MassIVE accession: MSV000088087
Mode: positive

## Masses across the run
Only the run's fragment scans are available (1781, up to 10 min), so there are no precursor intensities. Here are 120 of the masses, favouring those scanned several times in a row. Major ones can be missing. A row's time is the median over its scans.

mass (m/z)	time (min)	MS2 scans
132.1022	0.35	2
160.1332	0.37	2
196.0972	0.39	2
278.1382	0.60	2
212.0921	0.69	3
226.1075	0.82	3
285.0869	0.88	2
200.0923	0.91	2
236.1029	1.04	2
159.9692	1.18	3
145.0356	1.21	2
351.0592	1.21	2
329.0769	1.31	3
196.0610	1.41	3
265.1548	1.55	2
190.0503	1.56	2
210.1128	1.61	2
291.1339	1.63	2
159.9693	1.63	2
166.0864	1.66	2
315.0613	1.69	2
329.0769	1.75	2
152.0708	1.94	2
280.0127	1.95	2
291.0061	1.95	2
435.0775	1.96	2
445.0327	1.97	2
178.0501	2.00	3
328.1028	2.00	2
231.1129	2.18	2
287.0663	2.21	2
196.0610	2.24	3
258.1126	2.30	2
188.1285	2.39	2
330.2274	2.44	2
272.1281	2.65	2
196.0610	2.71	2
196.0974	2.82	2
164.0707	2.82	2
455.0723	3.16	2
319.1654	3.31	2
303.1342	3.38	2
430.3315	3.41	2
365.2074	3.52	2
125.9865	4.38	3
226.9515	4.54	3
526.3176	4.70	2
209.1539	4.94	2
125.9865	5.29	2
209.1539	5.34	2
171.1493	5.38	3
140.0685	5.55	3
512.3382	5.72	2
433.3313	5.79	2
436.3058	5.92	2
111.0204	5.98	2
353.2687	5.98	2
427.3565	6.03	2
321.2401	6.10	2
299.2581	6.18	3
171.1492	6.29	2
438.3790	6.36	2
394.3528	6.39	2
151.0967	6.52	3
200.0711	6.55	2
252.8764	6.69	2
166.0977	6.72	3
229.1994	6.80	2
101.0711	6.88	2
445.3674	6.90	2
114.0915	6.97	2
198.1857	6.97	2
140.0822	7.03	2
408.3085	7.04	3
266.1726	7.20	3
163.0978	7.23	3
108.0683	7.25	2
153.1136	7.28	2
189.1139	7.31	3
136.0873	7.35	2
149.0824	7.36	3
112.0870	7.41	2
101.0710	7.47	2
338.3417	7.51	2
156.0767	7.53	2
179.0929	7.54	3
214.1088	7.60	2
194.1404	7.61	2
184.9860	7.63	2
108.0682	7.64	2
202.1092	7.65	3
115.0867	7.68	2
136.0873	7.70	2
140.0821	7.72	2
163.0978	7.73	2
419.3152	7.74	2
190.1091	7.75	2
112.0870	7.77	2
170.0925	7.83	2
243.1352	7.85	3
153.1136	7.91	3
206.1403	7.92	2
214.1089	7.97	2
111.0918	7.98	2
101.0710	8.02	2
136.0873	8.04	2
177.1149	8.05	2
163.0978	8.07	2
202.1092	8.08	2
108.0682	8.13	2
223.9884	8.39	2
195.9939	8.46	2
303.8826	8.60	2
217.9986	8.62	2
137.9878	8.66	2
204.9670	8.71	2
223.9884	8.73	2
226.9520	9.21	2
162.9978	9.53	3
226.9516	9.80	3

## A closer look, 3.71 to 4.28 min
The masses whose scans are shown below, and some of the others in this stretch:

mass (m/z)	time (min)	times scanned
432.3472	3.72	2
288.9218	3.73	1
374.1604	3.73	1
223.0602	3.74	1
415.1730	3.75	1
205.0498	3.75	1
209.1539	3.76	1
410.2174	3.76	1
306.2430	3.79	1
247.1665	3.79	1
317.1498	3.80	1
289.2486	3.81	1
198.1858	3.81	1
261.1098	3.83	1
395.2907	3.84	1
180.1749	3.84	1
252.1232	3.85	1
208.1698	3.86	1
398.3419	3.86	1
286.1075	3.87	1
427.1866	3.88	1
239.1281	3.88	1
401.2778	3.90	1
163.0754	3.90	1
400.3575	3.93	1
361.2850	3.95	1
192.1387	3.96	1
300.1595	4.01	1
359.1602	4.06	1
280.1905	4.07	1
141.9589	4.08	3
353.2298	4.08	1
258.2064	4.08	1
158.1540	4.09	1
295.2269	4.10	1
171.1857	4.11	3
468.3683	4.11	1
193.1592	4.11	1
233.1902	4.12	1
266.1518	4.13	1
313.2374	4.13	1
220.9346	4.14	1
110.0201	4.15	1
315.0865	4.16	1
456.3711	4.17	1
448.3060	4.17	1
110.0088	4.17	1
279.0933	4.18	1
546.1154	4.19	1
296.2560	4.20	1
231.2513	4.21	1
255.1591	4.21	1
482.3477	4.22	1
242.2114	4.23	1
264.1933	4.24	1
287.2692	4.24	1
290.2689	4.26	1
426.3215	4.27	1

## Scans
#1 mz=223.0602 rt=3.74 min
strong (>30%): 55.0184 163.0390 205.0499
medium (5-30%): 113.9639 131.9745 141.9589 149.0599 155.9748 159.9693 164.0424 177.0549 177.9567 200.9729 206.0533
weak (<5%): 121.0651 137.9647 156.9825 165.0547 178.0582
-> C11H11O5+; most likely C11H10O5 as [M+H]+. No structure assigned.
Annotated peaks:
  55.0184: C3H3O+
  149.0599: C9H9O2+ (C2H2O3 lost)
  163.0390: C9H7O3+ (C2H4O2 lost)
  177.0549: C10H9O3+ (CH2O2 lost)
  205.0499: C11H9O4+ (H2O lost)

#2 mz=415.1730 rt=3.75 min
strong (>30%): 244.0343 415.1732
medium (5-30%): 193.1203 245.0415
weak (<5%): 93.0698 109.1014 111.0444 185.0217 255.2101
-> C21H28NaO7+; most likely C21H28O7 as [M+Na]+. No structure assigned.
Chance of each structure for C21H28O7 [M+Na]+:
  CC(=CCOc1c(CCC(=O)O)c(O)cc2occc12)CCC(O)C(C)(C)O 0.14
  COc1cc2ccc(=O)oc2c(OC)c1OCC=C(C)CCC(O)C(C)(C)O (in silico) 0.12
  Altissimacoumarin C, COc1cc2ccc(=O)oc2c(OC)c1OCC(O)C(C)(O)CCC=C(C)C 0.05
  something else 0.69
Annotated peaks:
  193.1203: C10H18NaO2+
  244.0343: C11H9NaO5+•
  245.0415: C11H10NaO5+
  415.1732: C21H28NaO7+ precursor

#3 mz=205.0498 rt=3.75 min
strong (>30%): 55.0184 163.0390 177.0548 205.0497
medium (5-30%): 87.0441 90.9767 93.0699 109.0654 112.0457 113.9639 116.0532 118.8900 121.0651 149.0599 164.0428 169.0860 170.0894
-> Comes out with scan 1, and together they fit one molecule, C11H10O5, as [M+H]+ there and [M+H-H2O]+ here. The ion is then C11H9O4+.
Annotated peaks:
  55.0184: C3H3O+
  121.0651: C8H9O+ (C3O3 lost)
  149.0599: C9H9O2+ (C2O2 lost)
  163.0390: C9H7O3+ (C2H2O lost)
  177.0548: C10H9O3+ (CO lost)
  205.0497: C11H9O4+ precursor

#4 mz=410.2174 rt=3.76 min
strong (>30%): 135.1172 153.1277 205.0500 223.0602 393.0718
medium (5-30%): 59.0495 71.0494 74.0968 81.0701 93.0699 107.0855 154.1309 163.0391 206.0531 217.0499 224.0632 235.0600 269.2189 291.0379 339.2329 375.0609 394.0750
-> Elutes with scan 2, and together they fit one molecule, C21H28O7, as [M+Na]+ there and [M+NH4]+ here. The ion is then C21H32NO7+.
Chance of each structure for C21H28O7 [M+NH4]+:
  CC(=CCOc1c(CCC(=O)O)c(O)cc2occc12)CCC(O)C(C)(C)O 0.22
  something else 0.78
Annotated peaks:
  59.0495: C3H7O+
  71.0494: C4H7O+
  81.0701: C6H9+
  93.0699: C7H9+
  107.0855: C8H11+
  135.1172: C10H15+
  153.1277: C10H17O+
  163.0391: C9H7O3+
  205.0500: C11H9O4+
  217.0499: C12H9O4+
  223.0602: C11H11O5+
  235.0600: C12H11O5+

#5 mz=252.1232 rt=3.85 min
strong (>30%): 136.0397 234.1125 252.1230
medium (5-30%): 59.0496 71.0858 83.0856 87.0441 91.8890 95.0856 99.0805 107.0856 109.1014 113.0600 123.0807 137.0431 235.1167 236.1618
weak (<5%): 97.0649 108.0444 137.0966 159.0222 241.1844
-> C13H18NO4+; most likely C13H17NO4 as [M+H]+. No structure assigned.
Chance of each structure for C13H17NO4 [M+H]+:
  2-hydroxy-5-(3-methylpentanoylamino)benzoic acid, CCC(C)CC(=O)Nc1ccc(O)c(C(=O)O)c1 0.18
  5-(hexanoylamino)-2-hydroxybenzoic acid, CCCCCC(=O)Nc1ccc(O)c(C(=O)O)c1 0.14
  something else 0.68
Annotated peaks:
  59.0496: C3H7O+
  71.0858: C5H11+
  83.0856: C6H11+
  87.0441: C4H7O2+
  95.0856: C7H11+
  97.0649: C6H9O+
  99.0805: C6H11O+
  107.0856: C8H11+
  108.0444: C6H6NO+
  109.1014: C8H13+
  113.0600: C6H9O2+
  123.0807: C8H11O+
  136.0397: C7H6NO2+
  137.0966: C9H13O+
  234.1125: C13H16NO3+ (H2O lost)
  252.1230: C13H18NO4+ precursor

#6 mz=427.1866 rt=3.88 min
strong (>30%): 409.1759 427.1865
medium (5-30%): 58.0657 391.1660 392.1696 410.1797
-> C23H27N2O6+; most likely C23H26N2O6 as [M+H]+. No structure assigned.
Annotated peaks:
  58.0657: C3H8N+
  391.1660: C23H23N2O4+ (2 H2O lost)
  409.1759: C23H25N2O5+ (H2O lost)
  427.1865: C23H27N2O6+ precursor

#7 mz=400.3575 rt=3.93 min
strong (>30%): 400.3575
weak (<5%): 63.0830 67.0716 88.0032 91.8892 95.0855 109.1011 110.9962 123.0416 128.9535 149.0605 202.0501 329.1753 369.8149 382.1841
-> Ion formula probably C27H46NO+. A better scan would help confirm this.

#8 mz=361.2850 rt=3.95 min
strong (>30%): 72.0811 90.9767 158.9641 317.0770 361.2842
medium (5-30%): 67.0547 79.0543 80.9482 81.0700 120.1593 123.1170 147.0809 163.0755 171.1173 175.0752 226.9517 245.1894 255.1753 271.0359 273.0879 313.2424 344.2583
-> Composition C22H37N2O2+; not identified further. A better scan would help confirm this. Some main peaks are unassigned, so the spectrum may be mixed.

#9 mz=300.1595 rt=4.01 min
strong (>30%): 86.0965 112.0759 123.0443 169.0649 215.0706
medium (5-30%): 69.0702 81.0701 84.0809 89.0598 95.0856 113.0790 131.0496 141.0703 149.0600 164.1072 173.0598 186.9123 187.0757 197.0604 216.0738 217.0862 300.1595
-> Tentatively O=C(C=CC=CC=Cc1ccc(O)c(O)c1)N1CCCCC1 (C18H21NO3, [M+H]+).
Chance of each structure for C18H21NO3 [M+H]+:
  O=C(C=CC=CC=Cc1ccc(O)c(O)c1)N1CCCCC1 0.54
  something else 0.46
Annotated peaks:
  69.0702: C5H9+
  81.0701: C6H9+
  84.0809: C5H10N+
  86.0965: C5H12N+
  95.0856: C7H11+
  112.0759: C6H10NO+
  123.0443: C7H7O2+
  131.0496: C9H7O+
  141.0703: C11H9+
  149.0600: C9H9O2+
  164.1072: C10H14NO+
  169.0649: C12H9O+
  173.0598: C11H9O2+
  187.0757: C12H11O2+
  197.0604: C13H9O2+
  215.0706: C13H11O3+ (C5H11N lost)
  217.0862: C13H13O3+ (C5H9N lost)
  300.1595: C18H22NO3+ precursor

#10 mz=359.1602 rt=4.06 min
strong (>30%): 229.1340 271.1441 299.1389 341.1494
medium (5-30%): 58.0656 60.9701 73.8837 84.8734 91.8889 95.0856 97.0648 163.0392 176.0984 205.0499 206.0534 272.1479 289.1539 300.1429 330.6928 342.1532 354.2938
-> Ion formula probably C19H23N2O5+.
Annotated peaks:
  58.0656: C3H8N+
  95.0856: C7H11+
  97.0648: C6H9O+
  163.0392: C9H7O3+
  205.0499: C11H9O4+
  229.1340: C14H17N2O+
  271.1441: C16H19N2O2+ (C3H4O3 lost)
  299.1389: C17H19N2O3+ (C2H4O2 lost)
  341.1494: C19H21N2O4+ (H2O lost)

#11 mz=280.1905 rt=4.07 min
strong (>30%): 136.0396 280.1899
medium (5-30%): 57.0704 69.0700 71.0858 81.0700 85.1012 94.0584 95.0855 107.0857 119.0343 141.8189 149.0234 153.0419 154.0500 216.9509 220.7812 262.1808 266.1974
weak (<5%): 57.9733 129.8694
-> Composition C16H26NO3+; not identified further.
Annotated peaks:
  57.0704: C4H9+
  69.0700: C5H9+
  71.0858: C5H11+
  81.0700: C6H9+
  85.1012: C6H13+
  95.0855: C7H11+
  107.0857: C8H11+
  136.0396: C7H6NO2+
  149.0234: C8H5O3+
  153.0419: C7H7NO3+•
  154.0500: C7H8NO3+
  262.1808: C16H24NO2+ (H2O lost)
  280.1899: C16H26NO3+ precursor

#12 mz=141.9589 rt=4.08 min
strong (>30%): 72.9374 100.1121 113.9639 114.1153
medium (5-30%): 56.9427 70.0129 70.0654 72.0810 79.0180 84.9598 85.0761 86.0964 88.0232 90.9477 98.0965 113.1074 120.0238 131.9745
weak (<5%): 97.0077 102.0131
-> Reads as iron adduct ion (FeC3H4NO2+). A better scan would help confirm this.

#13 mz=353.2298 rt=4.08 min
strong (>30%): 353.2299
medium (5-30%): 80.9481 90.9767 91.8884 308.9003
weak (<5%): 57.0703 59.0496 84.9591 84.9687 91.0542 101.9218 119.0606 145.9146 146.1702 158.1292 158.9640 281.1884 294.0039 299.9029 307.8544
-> Ion formula probably C18H34NaO5+. A better scan would help confirm this.

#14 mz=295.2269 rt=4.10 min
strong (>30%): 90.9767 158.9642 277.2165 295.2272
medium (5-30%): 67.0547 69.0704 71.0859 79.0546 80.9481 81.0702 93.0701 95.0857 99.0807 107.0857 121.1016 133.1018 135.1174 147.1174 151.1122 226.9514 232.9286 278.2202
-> C18H31O3+; most likely C18H30O3 as [M+H]+. No structure assigned.
Annotated peaks:
  67.0547: C5H7+
  69.0704: C5H9+
  71.0859: C5H11+
  79.0546: C6H7+
  81.0702: C6H9+
  93.0701: C7H9+
  95.0857: C7H11+
  99.0807: C6H11O+
  107.0857: C8H11+
  121.1016: C9H13+
  133.1018: C10H13+
  135.1174: C10H15+
  147.1174: C11H15+
  151.1122: C10H15O+
  277.2165: C18H29O2+ (H2O lost)
  295.2272: C18H31O3+ precursor

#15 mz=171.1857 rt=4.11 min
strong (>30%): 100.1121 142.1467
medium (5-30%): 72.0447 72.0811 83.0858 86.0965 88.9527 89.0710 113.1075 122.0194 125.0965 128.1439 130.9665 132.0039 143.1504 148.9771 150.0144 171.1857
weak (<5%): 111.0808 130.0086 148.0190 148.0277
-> C10H23N2+; most likely C10H22N2 as [M+H]+. No structure assigned.
Annotated peaks:
  72.0811: C4H10N+ (C6H13N lost)
  83.0858: C6H11+ (C4H12N2 lost)
  86.0965: C5H12N+ (C5H11N lost)
  100.1121: C6H14N+ (C4H9N lost)
  113.1075: C6H13N2+ (C4H10 lost)
  128.1439: C8H18N+ (C2H5N lost)
  171.1857: C10H23N2+ precursor

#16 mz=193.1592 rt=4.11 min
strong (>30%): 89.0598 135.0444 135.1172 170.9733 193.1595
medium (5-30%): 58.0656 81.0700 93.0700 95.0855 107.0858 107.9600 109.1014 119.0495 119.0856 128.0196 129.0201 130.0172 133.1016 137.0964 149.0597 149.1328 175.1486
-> Ion formula probably C13H21O+. Possibly formed in the source.

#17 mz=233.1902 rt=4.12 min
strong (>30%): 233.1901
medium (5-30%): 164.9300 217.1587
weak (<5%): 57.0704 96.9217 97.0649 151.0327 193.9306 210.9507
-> Ion formula probably C16H25O+.

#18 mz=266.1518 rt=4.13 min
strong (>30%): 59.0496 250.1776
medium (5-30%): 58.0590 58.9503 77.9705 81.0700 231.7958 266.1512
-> Composition C13H25KNO2+; not identified further. This ion alone may not settle the call.

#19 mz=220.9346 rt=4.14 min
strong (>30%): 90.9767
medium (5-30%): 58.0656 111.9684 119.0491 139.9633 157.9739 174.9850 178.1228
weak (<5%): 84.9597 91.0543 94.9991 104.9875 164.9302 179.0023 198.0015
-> Reads as inorganic or metal-containing ion. A better scan would help confirm this.

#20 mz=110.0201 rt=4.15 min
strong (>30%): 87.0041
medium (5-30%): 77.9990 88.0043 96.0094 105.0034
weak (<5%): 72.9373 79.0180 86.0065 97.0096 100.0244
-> Reads as inorganic or metal-containing ion. A better scan would help confirm this.

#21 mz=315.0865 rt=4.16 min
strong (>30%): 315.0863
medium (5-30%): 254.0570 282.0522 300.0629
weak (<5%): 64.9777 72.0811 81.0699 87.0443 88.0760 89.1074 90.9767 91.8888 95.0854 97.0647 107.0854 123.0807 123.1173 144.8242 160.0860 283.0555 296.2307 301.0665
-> C17H15O6+; most likely C17H14O6 as [M+H]+. No structure assigned.
Annotated peaks:
  81.0699: C6H9+
  87.0443: C4H7O2+
  97.0647: C6H9O+
  254.0570: C15H10O4+•
  282.0522: C16H10O5+•
  300.0629: C16H12O6+•
  315.0863: C17H15O6+ precursor

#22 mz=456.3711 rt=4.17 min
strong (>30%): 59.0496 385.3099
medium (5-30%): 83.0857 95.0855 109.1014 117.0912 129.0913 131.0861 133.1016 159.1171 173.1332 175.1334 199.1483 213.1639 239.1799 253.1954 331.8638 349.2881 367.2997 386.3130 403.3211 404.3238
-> Low-mass fragments fit 173.1332 C13H17+, 159.1171 C12H15+, 133.1016 C10H13+, 131.0861 C10H11+, 129.0913 C7H13O2+, 117.0912 C6H13O2+, 109.1014 C8H13+, 95.0855 C7H11+, 83.0857 C6H11+, 59.0496 C3H7O+.

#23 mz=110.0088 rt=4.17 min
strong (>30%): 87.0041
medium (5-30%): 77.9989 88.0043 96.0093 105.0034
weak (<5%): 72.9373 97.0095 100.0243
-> Reads as magnesium adduct ion (MgC3H4NO2+).

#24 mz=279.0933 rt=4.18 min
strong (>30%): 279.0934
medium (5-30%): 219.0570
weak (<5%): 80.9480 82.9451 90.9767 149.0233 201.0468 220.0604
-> Ion formula probably C18H16OP+.

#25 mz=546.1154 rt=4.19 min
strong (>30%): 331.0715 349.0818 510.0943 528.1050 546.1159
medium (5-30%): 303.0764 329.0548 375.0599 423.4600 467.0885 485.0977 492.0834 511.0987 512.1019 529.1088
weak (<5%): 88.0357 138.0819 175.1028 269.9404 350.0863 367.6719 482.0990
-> Losses from the precursor: H2O to 528.1050, 2 H2O to 510.0943, 3 H2O to 492.0834.

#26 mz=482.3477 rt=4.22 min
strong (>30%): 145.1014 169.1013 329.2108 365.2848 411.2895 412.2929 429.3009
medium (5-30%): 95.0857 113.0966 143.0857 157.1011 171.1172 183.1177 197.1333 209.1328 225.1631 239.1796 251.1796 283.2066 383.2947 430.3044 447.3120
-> C27H48NO6+; most likely C27H44O6 as [M+NH4]+. No structure assigned. Class: Steroids and steroid derivatives.
Chance of each structure for C27H44O6 [M+NH4]+:
  Ecdysone, CC(C(O)CCC(C)(C)O)C1CCC2(O)C3=CC(=O)C4CC(O)C(O)CC4(C)C3CCC12C 0.15
  Ponasterone A, CC(C)CCC(O)C(C)(O)C1CCC2(O)C3=CC(=O)C4CC(O)C(O)CC4(C)C3CCC12C 0.08
  CC(=CCCC(C)C1CCC2C3C(O)CC4CC(O)CC(O)C4(C)C3CC(O)C12C)C(=O)O 0.03
  something else 0.74
Annotated peaks:
  95.0857: C7H11+
  113.0966: C7H13O+
  143.0857: C11H11+
  145.1014: C11H13+
  157.1011: C12H13+
  169.1013: C13H13+
  171.1172: C13H15+
  183.1177: C14H15+
  197.1333: C15H17+
  209.1328: C16H17+
  225.1631: C17H21+
  239.1796: C18H23+
  251.1796: C19H23+
  365.2848: C26H37O+
  383.2947: C26H39O2+
  411.2895: C27H39O3+
  429.3009: C27H41O4+ (2 H2O + NH3 lost)
  447.3120: C27H43O5+ (H2O + NH3 lost)

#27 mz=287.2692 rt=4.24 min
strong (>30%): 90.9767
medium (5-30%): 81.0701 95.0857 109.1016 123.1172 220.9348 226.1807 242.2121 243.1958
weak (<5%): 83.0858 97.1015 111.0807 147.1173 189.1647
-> Losses from the precursor: C2H7N to 242.2121. Low-mass fragments fit 95.0857 C7H11+, 81.0701 C6H9+.

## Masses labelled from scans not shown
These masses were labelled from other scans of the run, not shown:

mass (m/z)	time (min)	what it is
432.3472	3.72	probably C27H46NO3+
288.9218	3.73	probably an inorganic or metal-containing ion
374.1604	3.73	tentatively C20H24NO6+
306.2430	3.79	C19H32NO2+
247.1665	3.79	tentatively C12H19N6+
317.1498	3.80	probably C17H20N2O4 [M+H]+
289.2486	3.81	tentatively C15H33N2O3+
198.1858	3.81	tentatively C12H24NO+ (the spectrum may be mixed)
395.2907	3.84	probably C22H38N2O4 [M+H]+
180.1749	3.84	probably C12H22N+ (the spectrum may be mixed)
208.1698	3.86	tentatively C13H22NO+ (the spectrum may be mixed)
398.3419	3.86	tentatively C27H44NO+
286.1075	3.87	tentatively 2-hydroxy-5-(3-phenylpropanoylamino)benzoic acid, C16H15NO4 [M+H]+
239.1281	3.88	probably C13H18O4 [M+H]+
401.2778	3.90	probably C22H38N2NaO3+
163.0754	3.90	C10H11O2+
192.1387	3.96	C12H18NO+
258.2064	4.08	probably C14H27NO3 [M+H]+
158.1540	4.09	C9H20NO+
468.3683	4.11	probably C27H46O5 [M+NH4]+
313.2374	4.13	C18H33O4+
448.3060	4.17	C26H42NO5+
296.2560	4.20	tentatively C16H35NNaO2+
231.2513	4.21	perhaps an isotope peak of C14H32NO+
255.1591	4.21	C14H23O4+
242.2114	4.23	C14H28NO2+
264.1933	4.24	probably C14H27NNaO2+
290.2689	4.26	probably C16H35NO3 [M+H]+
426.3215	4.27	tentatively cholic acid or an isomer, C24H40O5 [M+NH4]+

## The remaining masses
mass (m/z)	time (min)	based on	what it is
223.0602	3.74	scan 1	probably C11H10O5 [M+H]+
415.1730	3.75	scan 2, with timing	probably [M+Na]+ of the molecule that gives 410.2174 (C21H28O7)
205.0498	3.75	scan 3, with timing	probably [M+H-H2O]+ of the molecule that gives 223.0602 (C11H10O5)
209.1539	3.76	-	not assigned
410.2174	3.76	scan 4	probably C21H28O7 [M+NH4]+
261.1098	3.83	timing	probably [M+Na]+ of the molecule that gives 239.1281 (C13H18O4)
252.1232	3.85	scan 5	probably C13H17NO4 [M+H]+
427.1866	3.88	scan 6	probably C23H26N2O6 [M+H]+
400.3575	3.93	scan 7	tentatively C27H46NO+
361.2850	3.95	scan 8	probably C22H37N2O2+ (the spectrum may be mixed)
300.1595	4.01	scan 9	tentatively O=C(C=CC=CC=Cc1ccc(O)c(O)c1)N1CCCCC1, C18H21NO3 [M+H]+
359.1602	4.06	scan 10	tentatively C19H23N2O5+
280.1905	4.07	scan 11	C16H26NO3+
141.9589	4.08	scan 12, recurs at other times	probably an iron adduct ion (perhaps background, or a peak's tail)
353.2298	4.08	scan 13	tentatively C18H34NaO5+
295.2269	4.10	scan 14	probably C18H30O3 [M+H]+
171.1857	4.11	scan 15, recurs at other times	probably C10H22N2 [M+H]+ (perhaps background, or a peak's tail)
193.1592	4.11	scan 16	tentatively C13H21O+
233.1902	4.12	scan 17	tentatively C16H25O+
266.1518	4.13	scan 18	probably C13H25KNO2+
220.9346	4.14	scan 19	probably an inorganic or metal-containing ion
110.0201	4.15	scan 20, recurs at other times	probably an inorganic or metal-containing ion (perhaps background, or a peak's tail)
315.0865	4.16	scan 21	probably C17H14O6 [M+H]+
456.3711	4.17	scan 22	not assigned
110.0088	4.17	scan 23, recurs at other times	probably a magnesium adduct ion (perhaps background, or a peak's tail)
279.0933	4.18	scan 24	tentatively C18H16OP+
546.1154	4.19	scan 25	not assigned
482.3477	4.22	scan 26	probably C27H44O6 [M+NH4]+
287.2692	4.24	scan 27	not assigned

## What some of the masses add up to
- At 3.74 min, 2 masses probably come from one molecule, C11H10O5: 223.0602 [M+H]+ and 205.0498 [M+H-H2O]+.
- At 3.76 min, 2 masses probably come from one molecule, C21H28O7: 410.2174 [M+NH4]+ and 415.1730 [M+Na]+.
- At 3.88 min, 2 masses probably come from one molecule, C13H18O4: 239.1281 [M+H]+ and 261.1098 [M+Na]+.